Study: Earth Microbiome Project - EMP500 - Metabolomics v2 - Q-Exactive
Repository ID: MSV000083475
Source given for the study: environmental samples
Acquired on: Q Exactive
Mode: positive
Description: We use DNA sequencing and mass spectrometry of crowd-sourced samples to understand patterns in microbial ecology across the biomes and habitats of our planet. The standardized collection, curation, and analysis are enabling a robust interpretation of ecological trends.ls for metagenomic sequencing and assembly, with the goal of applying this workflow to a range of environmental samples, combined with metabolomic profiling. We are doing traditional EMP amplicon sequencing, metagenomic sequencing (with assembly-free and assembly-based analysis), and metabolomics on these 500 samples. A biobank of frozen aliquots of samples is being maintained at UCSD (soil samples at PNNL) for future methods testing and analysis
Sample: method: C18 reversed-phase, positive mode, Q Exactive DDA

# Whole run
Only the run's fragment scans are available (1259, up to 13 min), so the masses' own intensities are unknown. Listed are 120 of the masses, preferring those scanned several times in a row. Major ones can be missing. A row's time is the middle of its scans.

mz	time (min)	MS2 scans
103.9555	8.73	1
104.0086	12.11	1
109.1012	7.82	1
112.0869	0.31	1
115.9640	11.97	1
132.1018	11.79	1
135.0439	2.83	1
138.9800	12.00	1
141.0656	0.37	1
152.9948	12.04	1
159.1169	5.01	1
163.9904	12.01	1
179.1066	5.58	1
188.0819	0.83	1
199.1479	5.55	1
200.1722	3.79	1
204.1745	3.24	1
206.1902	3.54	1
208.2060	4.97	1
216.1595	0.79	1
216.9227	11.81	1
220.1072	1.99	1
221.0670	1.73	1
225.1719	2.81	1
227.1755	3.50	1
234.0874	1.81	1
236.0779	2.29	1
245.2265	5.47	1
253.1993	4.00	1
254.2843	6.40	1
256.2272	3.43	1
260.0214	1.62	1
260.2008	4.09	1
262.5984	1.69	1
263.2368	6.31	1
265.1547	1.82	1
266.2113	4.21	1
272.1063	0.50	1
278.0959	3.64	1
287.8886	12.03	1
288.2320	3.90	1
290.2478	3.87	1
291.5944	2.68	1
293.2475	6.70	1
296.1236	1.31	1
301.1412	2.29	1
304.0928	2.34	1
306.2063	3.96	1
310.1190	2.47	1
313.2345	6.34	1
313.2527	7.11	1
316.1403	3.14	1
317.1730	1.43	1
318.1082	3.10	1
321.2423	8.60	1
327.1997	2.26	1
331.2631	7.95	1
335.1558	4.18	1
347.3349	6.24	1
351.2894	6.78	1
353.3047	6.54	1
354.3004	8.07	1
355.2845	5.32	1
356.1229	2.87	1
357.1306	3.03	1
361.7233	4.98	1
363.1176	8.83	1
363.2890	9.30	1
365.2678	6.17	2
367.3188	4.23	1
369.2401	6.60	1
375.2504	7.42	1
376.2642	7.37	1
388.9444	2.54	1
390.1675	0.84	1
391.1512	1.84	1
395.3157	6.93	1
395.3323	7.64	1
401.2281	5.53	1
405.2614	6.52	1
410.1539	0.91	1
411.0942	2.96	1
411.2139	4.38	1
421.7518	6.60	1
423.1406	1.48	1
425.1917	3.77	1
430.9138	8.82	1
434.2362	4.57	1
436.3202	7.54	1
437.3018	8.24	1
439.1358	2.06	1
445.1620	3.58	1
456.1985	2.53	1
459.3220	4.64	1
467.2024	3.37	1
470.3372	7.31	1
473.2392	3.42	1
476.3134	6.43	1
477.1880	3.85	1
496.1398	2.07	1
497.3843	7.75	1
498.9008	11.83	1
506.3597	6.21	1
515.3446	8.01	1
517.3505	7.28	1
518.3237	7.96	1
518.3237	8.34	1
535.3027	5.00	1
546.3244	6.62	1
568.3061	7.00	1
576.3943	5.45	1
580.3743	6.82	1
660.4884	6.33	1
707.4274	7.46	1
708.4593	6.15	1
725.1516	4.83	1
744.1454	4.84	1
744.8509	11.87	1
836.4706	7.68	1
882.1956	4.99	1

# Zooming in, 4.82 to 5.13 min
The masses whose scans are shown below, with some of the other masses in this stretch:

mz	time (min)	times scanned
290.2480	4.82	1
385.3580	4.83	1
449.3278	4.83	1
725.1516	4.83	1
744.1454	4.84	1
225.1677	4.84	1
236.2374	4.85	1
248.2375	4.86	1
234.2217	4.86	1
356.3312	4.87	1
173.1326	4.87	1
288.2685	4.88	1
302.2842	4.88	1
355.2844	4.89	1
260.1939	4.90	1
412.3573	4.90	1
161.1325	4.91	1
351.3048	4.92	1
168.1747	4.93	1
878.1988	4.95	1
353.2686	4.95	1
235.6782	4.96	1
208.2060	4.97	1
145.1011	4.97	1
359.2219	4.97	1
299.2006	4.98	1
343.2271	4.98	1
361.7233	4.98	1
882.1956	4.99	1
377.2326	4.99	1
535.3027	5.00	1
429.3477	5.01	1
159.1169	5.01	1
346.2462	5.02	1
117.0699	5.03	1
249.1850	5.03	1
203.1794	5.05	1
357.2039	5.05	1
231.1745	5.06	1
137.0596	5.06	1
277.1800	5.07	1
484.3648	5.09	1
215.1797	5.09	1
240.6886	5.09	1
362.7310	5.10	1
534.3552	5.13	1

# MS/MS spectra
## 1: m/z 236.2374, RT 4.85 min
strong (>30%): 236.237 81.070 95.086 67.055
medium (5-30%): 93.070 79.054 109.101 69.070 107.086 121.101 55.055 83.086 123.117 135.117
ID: Composition C16H30N+; not identified further. Estimated probability 0.99.
Annotated peaks: 55.055 C4H7+ | 67.055 C5H7+ | 69.070 C5H9+ | 79.054 C6H7+ | 81.070 C6H9+ | 83.086 C6H11+ | 93.070 C7H9+ | 95.086 C7H11+ | 107.086 C8H11+ | 109.101 C8H13+ | 121.101 C9H13+ | 123.117 C9H15+ | 135.117 C10H15+ | 236.237 C16H30N+ precursor

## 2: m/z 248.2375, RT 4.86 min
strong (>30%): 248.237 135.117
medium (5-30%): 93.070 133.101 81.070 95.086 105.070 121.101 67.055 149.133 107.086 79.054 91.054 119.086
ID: Composition C17H30N+; not identified further. Estimated probability 1.00.
Annotated peaks: 67.055 C5H7+ | 79.054 C6H7+ | 81.070 C6H9+ | 91.054 C7H7+ | 93.070 C7H9+ | 95.086 C7H11+ | 105.070 C8H9+ | 107.086 C8H11+ | 119.086 C9H11+ | 121.101 C9H13+ | 133.101 C10H13+ | 135.117 C10H15+ | 149.133 C11H17+ | 248.237 C17H30N+ precursor

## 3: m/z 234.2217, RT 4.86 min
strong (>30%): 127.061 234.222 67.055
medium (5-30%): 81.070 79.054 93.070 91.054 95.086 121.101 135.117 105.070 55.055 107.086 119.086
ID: Composition C16H28N+; not identified further. Estimated probability 1.00.
Annotated peaks: 55.055 C4H7+ | 67.055 C5H7+ | 79.054 C6H7+ | 81.070 C6H9+ | 91.054 C7H7+ | 93.070 C7H9+ | 95.086 C7H11+ | 105.070 C8H9+ | 107.086 C8H11+ | 119.086 C9H11+ | 121.101 C9H13+ | 135.117 C10H15+ | 234.222 C16H28N+ precursor

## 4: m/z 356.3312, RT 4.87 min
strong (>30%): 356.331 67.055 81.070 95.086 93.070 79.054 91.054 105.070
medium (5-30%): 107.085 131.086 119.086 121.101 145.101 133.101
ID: Tentative composition C25H42N+. Estimated probability 0.71.
Annotated peaks: 67.055 C5H7+ | 79.054 C6H7+ | 81.070 C6H9+ | 91.054 C7H7+ | 93.070 C7H9+ | 95.086 C7H11+ | 105.070 C8H9+ | 107.085 C8H11+ | 119.086 C9H11+ | 121.101 C9H13+ | 131.086 C10H11+ | 133.101 C10H13+ | 145.101 C11H13+ | 356.331 C25H42N+ precursor

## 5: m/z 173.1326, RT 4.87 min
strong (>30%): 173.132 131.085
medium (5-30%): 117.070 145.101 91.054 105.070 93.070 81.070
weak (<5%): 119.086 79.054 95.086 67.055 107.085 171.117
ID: Composition C13H17+; not identified further. Estimated probability 0.99.
Annotated peaks: 67.055 C5H7+ | 79.054 C6H7+ | 81.070 C6H9+ | 91.054 C7H7+ | 93.070 C7H9+ | 95.086 C7H11+ | 105.070 C8H9+ | 107.085 C8H11+ | 117.070 C9H9+ | 119.086 C9H11+ | 131.085 C10H11+ | 145.101 C11H13+ | 173.132 C13H17+ precursor

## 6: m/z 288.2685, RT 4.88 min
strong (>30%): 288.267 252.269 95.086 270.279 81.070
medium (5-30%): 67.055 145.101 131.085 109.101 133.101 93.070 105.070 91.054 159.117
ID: Composition C20H34N+; not identified further. Estimated probability 0.99.
Annotated peaks: 67.055 C5H7+ | 81.070 C6H9+ | 91.054 C7H7+ | 93.070 C7H9+ | 95.086 C7H11+ | 105.070 C8H9+ | 109.101 C8H13+ | 131.085 C10H11+ | 133.101 C10H13+ | 145.101 C11H13+ | 159.117 C12H15+ | 288.267 C20H34N+ precursor

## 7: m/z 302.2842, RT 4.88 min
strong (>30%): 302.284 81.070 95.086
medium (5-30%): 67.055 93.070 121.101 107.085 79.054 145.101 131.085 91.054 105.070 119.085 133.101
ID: Composition C21H36N+; not identified further. Estimated probability 0.99.
Annotated peaks: 67.055 C5H7+ | 79.054 C6H7+ | 81.070 C6H9+ | 91.054 C7H7+ | 93.070 C7H9+ | 95.086 C7H11+ | 105.070 C8H9+ | 107.085 C8H11+ | 119.085 C9H11+ | 121.101 C9H13+ | 131.085 C10H11+ | 133.101 C10H13+ | 145.101 C11H13+ | 302.284 C21H36N+ precursor

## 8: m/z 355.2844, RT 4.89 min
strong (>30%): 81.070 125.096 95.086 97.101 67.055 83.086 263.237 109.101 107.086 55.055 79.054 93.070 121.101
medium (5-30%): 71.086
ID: Likely the lipid MG 18:2 (C21H38O4, [M+H]+). Estimated probability 0.81.
Annotated peaks: 55.055 C4H7+ | 67.055 C5H7+ | 71.086 C5H11+ | 79.054 C6H7+ | 81.070 C6H9+ | 83.086 C6H11+ | 93.070 C7H9+ | 95.086 C7H11+ | 97.101 C7H13+ | 107.086 C8H11+ | 109.101 C8H13+ | 121.101 C9H13+ | 125.096 C8H13O+ | 263.237 C18H31O+

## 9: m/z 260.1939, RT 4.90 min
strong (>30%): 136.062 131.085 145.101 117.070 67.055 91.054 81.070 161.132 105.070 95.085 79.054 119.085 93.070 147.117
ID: No confident formula. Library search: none.

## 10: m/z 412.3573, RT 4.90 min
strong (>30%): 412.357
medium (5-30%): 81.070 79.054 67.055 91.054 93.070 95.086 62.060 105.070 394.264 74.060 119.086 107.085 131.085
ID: Tentative composition C28H46NO+. Estimated probability 0.90.
Annotated peaks: 62.060 C2H8NO+ | 67.055 C5H7+ | 74.060 C3H8NO+ | 79.054 C6H7+ | 81.070 C6H9+ | 91.054 C7H7+ | 93.070 C7H9+ | 95.086 C7H11+ | 105.070 C8H9+ | 107.085 C8H11+ | 119.086 C9H11+ | 131.085 C10H11+ | 412.357 C28H46NO+ precursor

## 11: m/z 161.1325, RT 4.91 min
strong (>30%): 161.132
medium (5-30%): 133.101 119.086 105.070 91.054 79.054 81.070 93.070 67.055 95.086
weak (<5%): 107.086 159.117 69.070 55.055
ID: Composition C12H17+; not identified further. Estimated probability 0.99.
Annotated peaks: 67.055 C5H7+ | 69.070 C5H9+ | 79.054 C6H7+ | 81.070 C6H9+ | 91.054 C7H7+ | 93.070 C7H9+ | 95.086 C7H11+ | 105.070 C8H9+ | 107.086 C8H11+ | 119.086 C9H11+ | 133.101 C10H13+ | 161.132 C12H17+ precursor

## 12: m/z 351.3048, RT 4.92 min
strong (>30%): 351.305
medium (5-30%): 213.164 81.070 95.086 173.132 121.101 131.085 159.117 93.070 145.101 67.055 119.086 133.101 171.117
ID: Tentative composition C26H39+. Estimated probability 0.74.
Annotated peaks: 67.055 C5H7+ | 81.070 C6H9+ | 93.070 C7H9+ | 95.086 C7H11+ | 119.086 C9H11+ | 121.101 C9H13+ | 131.085 C10H11+ | 133.101 C10H13+ | 145.101 C11H13+ | 159.117 C12H15+ | 171.117 C13H15+ | 173.132 C13H17+ | 213.164 C16H21+ | 351.305 C26H39+ precursor

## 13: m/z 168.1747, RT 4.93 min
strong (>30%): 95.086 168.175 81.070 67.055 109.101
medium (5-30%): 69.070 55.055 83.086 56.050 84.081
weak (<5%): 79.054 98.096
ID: Composition C11H22N+; not identified further. Estimated probability 1.00.
Annotated peaks: 55.055 C4H7+ | 56.050 C3H6N+ | 67.055 C5H7+ | 69.070 C5H9+ | 79.054 C6H7+ | 81.070 C6H9+ | 83.086 C6H11+ | 84.081 C5H10N+ | 95.086 C7H11+ | 109.101 C8H13+ | 168.175 C11H22N+ precursor

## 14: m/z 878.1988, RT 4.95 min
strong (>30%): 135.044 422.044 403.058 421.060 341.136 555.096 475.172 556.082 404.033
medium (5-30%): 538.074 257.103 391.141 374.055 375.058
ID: No confident formula. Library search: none.

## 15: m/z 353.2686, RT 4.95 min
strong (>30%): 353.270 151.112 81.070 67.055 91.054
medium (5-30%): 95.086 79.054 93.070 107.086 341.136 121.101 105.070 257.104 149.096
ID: Composition C21H37O4+; not identified further. Estimated probability 1.00.
Annotated peaks: 67.055 C5H7+ | 79.054 C6H7+ | 81.070 C6H9+ | 91.054 C7H7+ | 93.070 C7H9+ | 95.086 C7H11+ | 105.070 C8H9+ | 107.086 C8H11+ | 121.101 C9H13+ | 149.096 C10H13O+ | 151.112 C10H15O+ | 353.270 C21H37O4+ precursor

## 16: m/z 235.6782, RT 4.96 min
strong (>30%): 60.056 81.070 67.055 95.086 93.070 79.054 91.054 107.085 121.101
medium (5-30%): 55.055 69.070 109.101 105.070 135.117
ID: No confident formula. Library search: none.

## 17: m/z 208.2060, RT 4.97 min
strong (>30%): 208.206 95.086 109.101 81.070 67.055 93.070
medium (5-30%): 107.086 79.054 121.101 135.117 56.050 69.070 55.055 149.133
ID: Ion C14H26N+, likely [M+H]+ of C14H25N; structure open. Estimated probability 0.72.
Annotated peaks: 55.055 C4H7+ | 56.050 C3H6N+ | 67.055 C5H7+ | 69.070 C5H9+ | 79.054 C6H7+ | 81.070 C6H9+ | 93.070 C7H9+ | 95.086 C7H11+ | 107.086 C8H11+ | 109.101 C8H13+ | 121.101 C9H13+ | 135.117 C10H15+ | 149.133 C11H17+ | 208.206 C14H26N+ precursor

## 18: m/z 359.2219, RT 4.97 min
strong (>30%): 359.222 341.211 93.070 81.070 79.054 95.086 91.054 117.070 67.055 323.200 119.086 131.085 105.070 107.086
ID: Ion C22H31O4+, likely [M+H]+ of C22H30O4; structure open. Estimated probability 0.90.
Annotated peaks: 67.055 C5H7+ | 79.054 C6H7+ | 81.070 C6H9+ | 91.054 C7H7+ | 93.070 C7H9+ | 95.086 C7H11+ | 105.070 C8H9+ | 107.086 C8H11+ | 117.070 C9H9+ | 119.086 C9H11+ | 131.085 C10H11+ | 323.200 C22H27O2+ | 341.211 C22H29O3+ | 359.222 C22H31O4+ precursor
Ranked candidates for C22H30O4 [M+H]+: Canrenoic acid, CC12CCC(=O)C=C1C=CC1C2CCC2(C)C1CCC2(O)CCC(=O)O (0.19) | none of these (0.81)

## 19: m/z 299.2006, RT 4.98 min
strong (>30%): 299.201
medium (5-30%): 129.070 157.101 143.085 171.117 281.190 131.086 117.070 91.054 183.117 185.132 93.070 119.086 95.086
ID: Composition C20H27O2+; not identified further. Estimated probability 1.00.
Annotated peaks: 91.054 C7H7+ | 93.070 C7H9+ | 95.086 C7H11+ | 117.070 C9H9+ | 119.086 C9H11+ | 129.070 C10H9+ | 131.086 C10H11+ | 143.085 C11H11+ | 157.101 C12H13+ | 171.117 C13H15+ | 183.117 C14H15+ | 185.132 C14H17+ | 281.190 C20H25O+ | 299.201 C20H27O2+ precursor

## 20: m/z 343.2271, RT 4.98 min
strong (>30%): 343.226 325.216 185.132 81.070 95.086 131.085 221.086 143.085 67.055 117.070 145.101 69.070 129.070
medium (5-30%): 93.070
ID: Composition C22H31O3+; not identified further. Estimated probability 1.00.
Annotated peaks: 67.055 C5H7+ | 69.070 C5H9+ | 81.070 C6H9+ | 93.070 C7H9+ | 95.086 C7H11+ | 117.070 C9H9+ | 129.070 C10H9+ | 131.085 C10H11+ | 143.085 C11H11+ | 145.101 C11H13+ | 185.132 C14H17+ | 325.216 C22H29O2+ | 343.226 C22H31O3+ precursor

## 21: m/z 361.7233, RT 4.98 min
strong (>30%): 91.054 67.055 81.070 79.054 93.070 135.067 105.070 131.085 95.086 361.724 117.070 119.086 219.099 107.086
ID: Low-mass fragments fit 135.067 C6H7N4+, 131.085 C10H11+, 119.086 C9H11+, 117.070 C9H9+, 107.086 C8H11+, 105.070 C8H9+, 95.086 C7H11+, 93.070 C7H9+, 91.054 C7H7+, 81.070 C6H9+, 79.054 C6H7+, 67.055 C5H7+. No confident formula. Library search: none.

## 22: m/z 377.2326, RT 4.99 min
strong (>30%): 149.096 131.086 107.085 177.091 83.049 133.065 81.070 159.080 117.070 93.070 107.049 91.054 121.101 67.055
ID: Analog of Corticosterone (CC12CCC(=O)C=C1CCC1C2C(O)CC2(C)C(C(=O)CO)CCC12); mass difference +30.0106, +CH2O. That gives C22H32O5 ([M+H]+). The scaffold is a hypothesis.
Annotated peaks: 67.055 C5H7+ | 81.070 C6H9+ | 83.049 C5H7O+ | 91.054 C7H7+ | 93.070 C7H9+ | 107.049 C7H7O+ | 107.085 C8H11+ | 117.070 C9H9+ | 121.101 C9H13+ | 131.086 C10H11+ | 149.096 C10H13O+ | 159.080 C11H11O+ | 177.091 C11H13O2+

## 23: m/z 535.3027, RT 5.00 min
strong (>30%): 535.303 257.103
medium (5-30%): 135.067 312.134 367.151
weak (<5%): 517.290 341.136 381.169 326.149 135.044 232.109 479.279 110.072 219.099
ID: Tentative composition C29H39N6O4+. Estimated probability 0.62.
Annotated peaks: 110.072 C5H8N3+ | 135.044 C8H7O2+ | 135.067 C6H7N4+ | 219.099 C9H11N6O+ | 232.109 C12H14N3O2+ | 257.103 C13H13N4O2+ | 312.134 C17H18N3O3+ | 326.149 C18H20N3O3+ | 341.136 C16H17N6O3+ | 367.151 C18H19N6O3+ | 535.303 C29H39N6O4+ precursor

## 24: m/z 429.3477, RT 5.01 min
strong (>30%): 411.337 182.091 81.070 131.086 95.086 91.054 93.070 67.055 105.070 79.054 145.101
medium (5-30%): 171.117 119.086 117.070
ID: Losses from the precursor: H2O to 411.337. Low-mass fragments fit 171.117 C13H15+, 145.101 C11H13+, 131.086 C10H11+, 119.086 C9H11+, 117.070 C9H9+, 105.070 C8H9+, 95.086 C7H11+, 93.070 C7H9+, 91.054 C7H7+, 81.070 C6H9+, 79.054 C6H7+, 67.055 C5H7+. No confident formula. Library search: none.

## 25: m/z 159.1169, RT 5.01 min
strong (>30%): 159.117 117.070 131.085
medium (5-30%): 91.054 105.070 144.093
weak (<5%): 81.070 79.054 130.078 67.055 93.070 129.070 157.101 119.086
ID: Composition C12H15+; not identified further. Estimated probability 1.00.
Annotated peaks: 67.055 C5H7+ | 79.054 C6H7+ | 81.070 C6H9+ | 91.054 C7H7+ | 93.070 C7H9+ | 105.070 C8H9+ | 117.070 C9H9+ | 129.070 C10H9+ | 131.085 C10H11+ | 159.117 C12H15+ precursor

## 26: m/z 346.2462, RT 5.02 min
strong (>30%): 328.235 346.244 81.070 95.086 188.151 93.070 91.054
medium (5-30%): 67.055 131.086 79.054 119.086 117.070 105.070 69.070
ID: Composition C22H33O3+; not identified further. The selected precursor is its M+1 isotope peak. Estimated probability 0.90.

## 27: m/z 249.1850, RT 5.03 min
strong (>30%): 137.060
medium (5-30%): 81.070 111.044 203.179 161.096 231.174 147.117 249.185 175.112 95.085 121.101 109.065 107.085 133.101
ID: Composition C16H25O2+; not identified further. Estimated probability 0.99.
Annotated peaks: 81.070 C6H9+ | 95.085 C7H11+ | 107.085 C8H11+ | 109.065 C7H9O+ | 111.044 C6H7O2+ | 121.101 C9H13+ | 133.101 C10H13+ | 137.060 C8H9O2+ | 147.117 C11H15+ | 161.096 C11H13O+ | 175.112 C12H15O+ | 203.179 C15H23+ | 231.174 C16H23O+ | 249.185 C16H25O2+ precursor

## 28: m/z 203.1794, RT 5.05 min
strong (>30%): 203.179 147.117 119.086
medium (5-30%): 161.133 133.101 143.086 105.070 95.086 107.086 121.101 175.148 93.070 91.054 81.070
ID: Composition C15H23+; not identified further. Estimated probability 1.00.
Annotated peaks: 81.070 C6H9+ | 91.054 C7H7+ | 93.070 C7H9+ | 95.086 C7H11+ | 105.070 C8H9+ | 107.086 C8H11+ | 119.086 C9H11+ | 121.101 C9H13+ | 133.101 C10H13+ | 147.117 C11H15+ | 161.133 C12H17+ | 175.148 C13H19+ | 203.179 C15H23+ precursor

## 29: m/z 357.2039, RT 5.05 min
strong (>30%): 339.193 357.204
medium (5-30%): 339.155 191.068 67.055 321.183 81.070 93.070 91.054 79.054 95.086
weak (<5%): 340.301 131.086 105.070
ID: Composition C20H30NaO4+; not identified further. This ion alone may not settle the call. Estimated probability 0.91.
Annotated peaks: 67.055 C5H7+ | 79.054 C6H7+ | 81.070 C6H9+ | 91.054 C7H7+ | 93.070 C7H9+ | 95.086 C7H11+ | 131.086 C10H11+ | 191.068 C9H12NaO3+ | 339.193 C20H28NaO3+ | 357.204 C20H30NaO4+ precursor

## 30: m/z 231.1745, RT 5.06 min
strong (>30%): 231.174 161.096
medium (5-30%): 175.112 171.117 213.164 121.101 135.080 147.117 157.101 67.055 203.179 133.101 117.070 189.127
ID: Composition C16H23O+; not identified further. Estimated probability 1.00.
Annotated peaks: 67.055 C5H7+ | 117.070 C9H9+ | 121.101 C9H13+ | 133.101 C10H13+ | 135.080 C9H11O+ | 147.117 C11H15+ | 157.101 C12H13+ | 161.096 C11H13O+ | 171.117 C13H15+ | 175.112 C12H15O+ | 189.127 C13H17O+ | 203.179 C15H23+ | 213.164 C16H21+ | 231.174 C16H23O+ precursor

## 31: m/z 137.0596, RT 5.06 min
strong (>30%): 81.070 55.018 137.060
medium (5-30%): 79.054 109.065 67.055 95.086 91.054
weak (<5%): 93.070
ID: Composition C8H9O2+; not identified further. Estimated probability 1.00.
Annotated peaks: 55.018 C3H3O+ | 67.055 C5H7+ | 79.054 C6H7+ | 81.070 C6H9+ | 91.054 C7H7+ | 109.065 C7H9O+ | 137.060 C8H9O2+ precursor

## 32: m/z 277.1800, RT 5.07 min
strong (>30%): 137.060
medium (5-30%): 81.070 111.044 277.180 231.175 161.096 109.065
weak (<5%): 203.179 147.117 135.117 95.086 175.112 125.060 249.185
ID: Composition C17H25O3+; not identified further. Estimated probability 1.00.
Annotated peaks: 81.070 C6H9+ | 109.065 C7H9O+ | 111.044 C6H7O2+ | 135.117 C10H15+ | 137.060 C8H9O2+ | 147.117 C11H15+ | 161.096 C11H13O+ | 203.179 C15H23+ | 231.175 C16H23O+ | 277.180 C17H25O3+ precursor

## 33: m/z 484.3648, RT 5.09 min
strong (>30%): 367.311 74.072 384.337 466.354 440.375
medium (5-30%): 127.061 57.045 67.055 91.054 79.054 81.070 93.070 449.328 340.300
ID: Tentative composition C28H46N5O2+. Estimated probability 0.63.
Annotated peaks: 57.045 C2H5N2+ | 67.055 C5H7+ | 79.054 C6H7+ | 81.070 C6H9+ | 91.054 C7H7+ | 93.070 C7H9+ | 127.061 C4H7N4O+ | 340.300 C24H38N+ | 367.311 C25H39N2+ | 384.337 C25H42N3+ | 440.375 C27H46N5+ | 449.328 C28H41N4O+ | 466.354 C28H44N5O+

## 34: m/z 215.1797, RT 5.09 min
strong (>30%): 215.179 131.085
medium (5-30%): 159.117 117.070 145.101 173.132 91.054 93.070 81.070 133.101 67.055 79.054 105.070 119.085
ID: Composition C16H23+; not identified further. Estimated probability 1.00.
Annotated peaks: 67.055 C5H7+ | 79.054 C6H7+ | 81.070 C6H9+ | 91.054 C7H7+ | 93.070 C7H9+ | 105.070 C8H9+ | 117.070 C9H9+ | 119.085 C9H11+ | 131.085 C10H11+ | 133.101 C10H13+ | 145.101 C11H13+ | 159.117 C12H15+ | 173.132 C13H17+ | 215.179 C16H23+ precursor

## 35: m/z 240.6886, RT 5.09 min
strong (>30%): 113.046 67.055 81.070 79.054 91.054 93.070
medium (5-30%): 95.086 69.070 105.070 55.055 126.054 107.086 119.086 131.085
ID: No confident formula. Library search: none.

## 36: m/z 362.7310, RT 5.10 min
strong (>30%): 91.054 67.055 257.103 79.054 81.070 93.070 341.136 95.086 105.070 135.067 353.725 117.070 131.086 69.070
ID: Low-mass fragments fit 135.067 C6H7N4+, 131.086 C10H11+, 117.070 C9H9+, 105.070 C8H9+, 95.086 C7H11+, 93.070 C7H9+, 91.054 C7H7+, 81.070 C6H9+, 79.054 C6H7+, 69.070 C5H9+, 67.055 C5H7+. No confident formula. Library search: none.

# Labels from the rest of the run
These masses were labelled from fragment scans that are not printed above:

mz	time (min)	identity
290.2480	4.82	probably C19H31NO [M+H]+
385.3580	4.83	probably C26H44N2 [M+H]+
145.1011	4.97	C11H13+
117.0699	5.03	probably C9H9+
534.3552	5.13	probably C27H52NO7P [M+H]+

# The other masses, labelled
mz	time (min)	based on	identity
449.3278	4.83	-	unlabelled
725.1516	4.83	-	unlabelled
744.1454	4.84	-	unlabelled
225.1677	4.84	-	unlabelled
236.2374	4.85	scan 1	C16H30N+
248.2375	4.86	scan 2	C17H30N+
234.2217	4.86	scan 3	C16H28N+
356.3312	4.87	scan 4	tentatively C25H42N+
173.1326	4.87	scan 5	C13H17+
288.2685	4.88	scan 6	C20H34N+
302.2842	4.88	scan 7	C21H36N+
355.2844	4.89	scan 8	likely MG 18:2, C21H38O4 [M+H]+
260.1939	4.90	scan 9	unlabelled
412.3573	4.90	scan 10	tentatively C28H46NO+
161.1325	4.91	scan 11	C12H17+
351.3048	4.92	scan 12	tentatively C26H39+
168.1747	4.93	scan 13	C11H22N+
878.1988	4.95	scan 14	unlabelled
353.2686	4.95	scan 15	C21H37O4+
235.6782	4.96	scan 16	unlabelled
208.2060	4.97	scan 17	probably C14H25N [M+H]+
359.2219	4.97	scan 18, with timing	probably [M+H-H2O]+ of the molecule that gives 377.2326 (C22H32O5)
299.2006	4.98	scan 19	C20H27O2+
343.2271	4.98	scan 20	C22H31O3+
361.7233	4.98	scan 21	unlabelled
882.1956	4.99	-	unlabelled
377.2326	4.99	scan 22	probably C22H32O5 [M+H]+
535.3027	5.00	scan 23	tentatively C29H39N6O4+
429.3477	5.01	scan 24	unlabelled
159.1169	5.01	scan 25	C12H15+
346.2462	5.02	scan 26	perhaps an isotope peak of C22H33O3+
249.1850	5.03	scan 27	C16H25O2+
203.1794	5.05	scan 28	C15H23+
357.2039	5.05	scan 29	probably C20H30NaO4+
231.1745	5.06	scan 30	C16H23O+
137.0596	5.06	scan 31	C8H9O2+
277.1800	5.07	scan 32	C17H25O3+
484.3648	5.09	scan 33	tentatively C28H46N5O2+
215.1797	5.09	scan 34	C16H23+
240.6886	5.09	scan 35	unlabelled
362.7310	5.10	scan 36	unlabelled

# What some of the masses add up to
- At 4.99 min, 2 masses probably come from one molecule, C22H32O5: 377.2326 [M+H]+ and 359.2219 [M+H-H2O]+.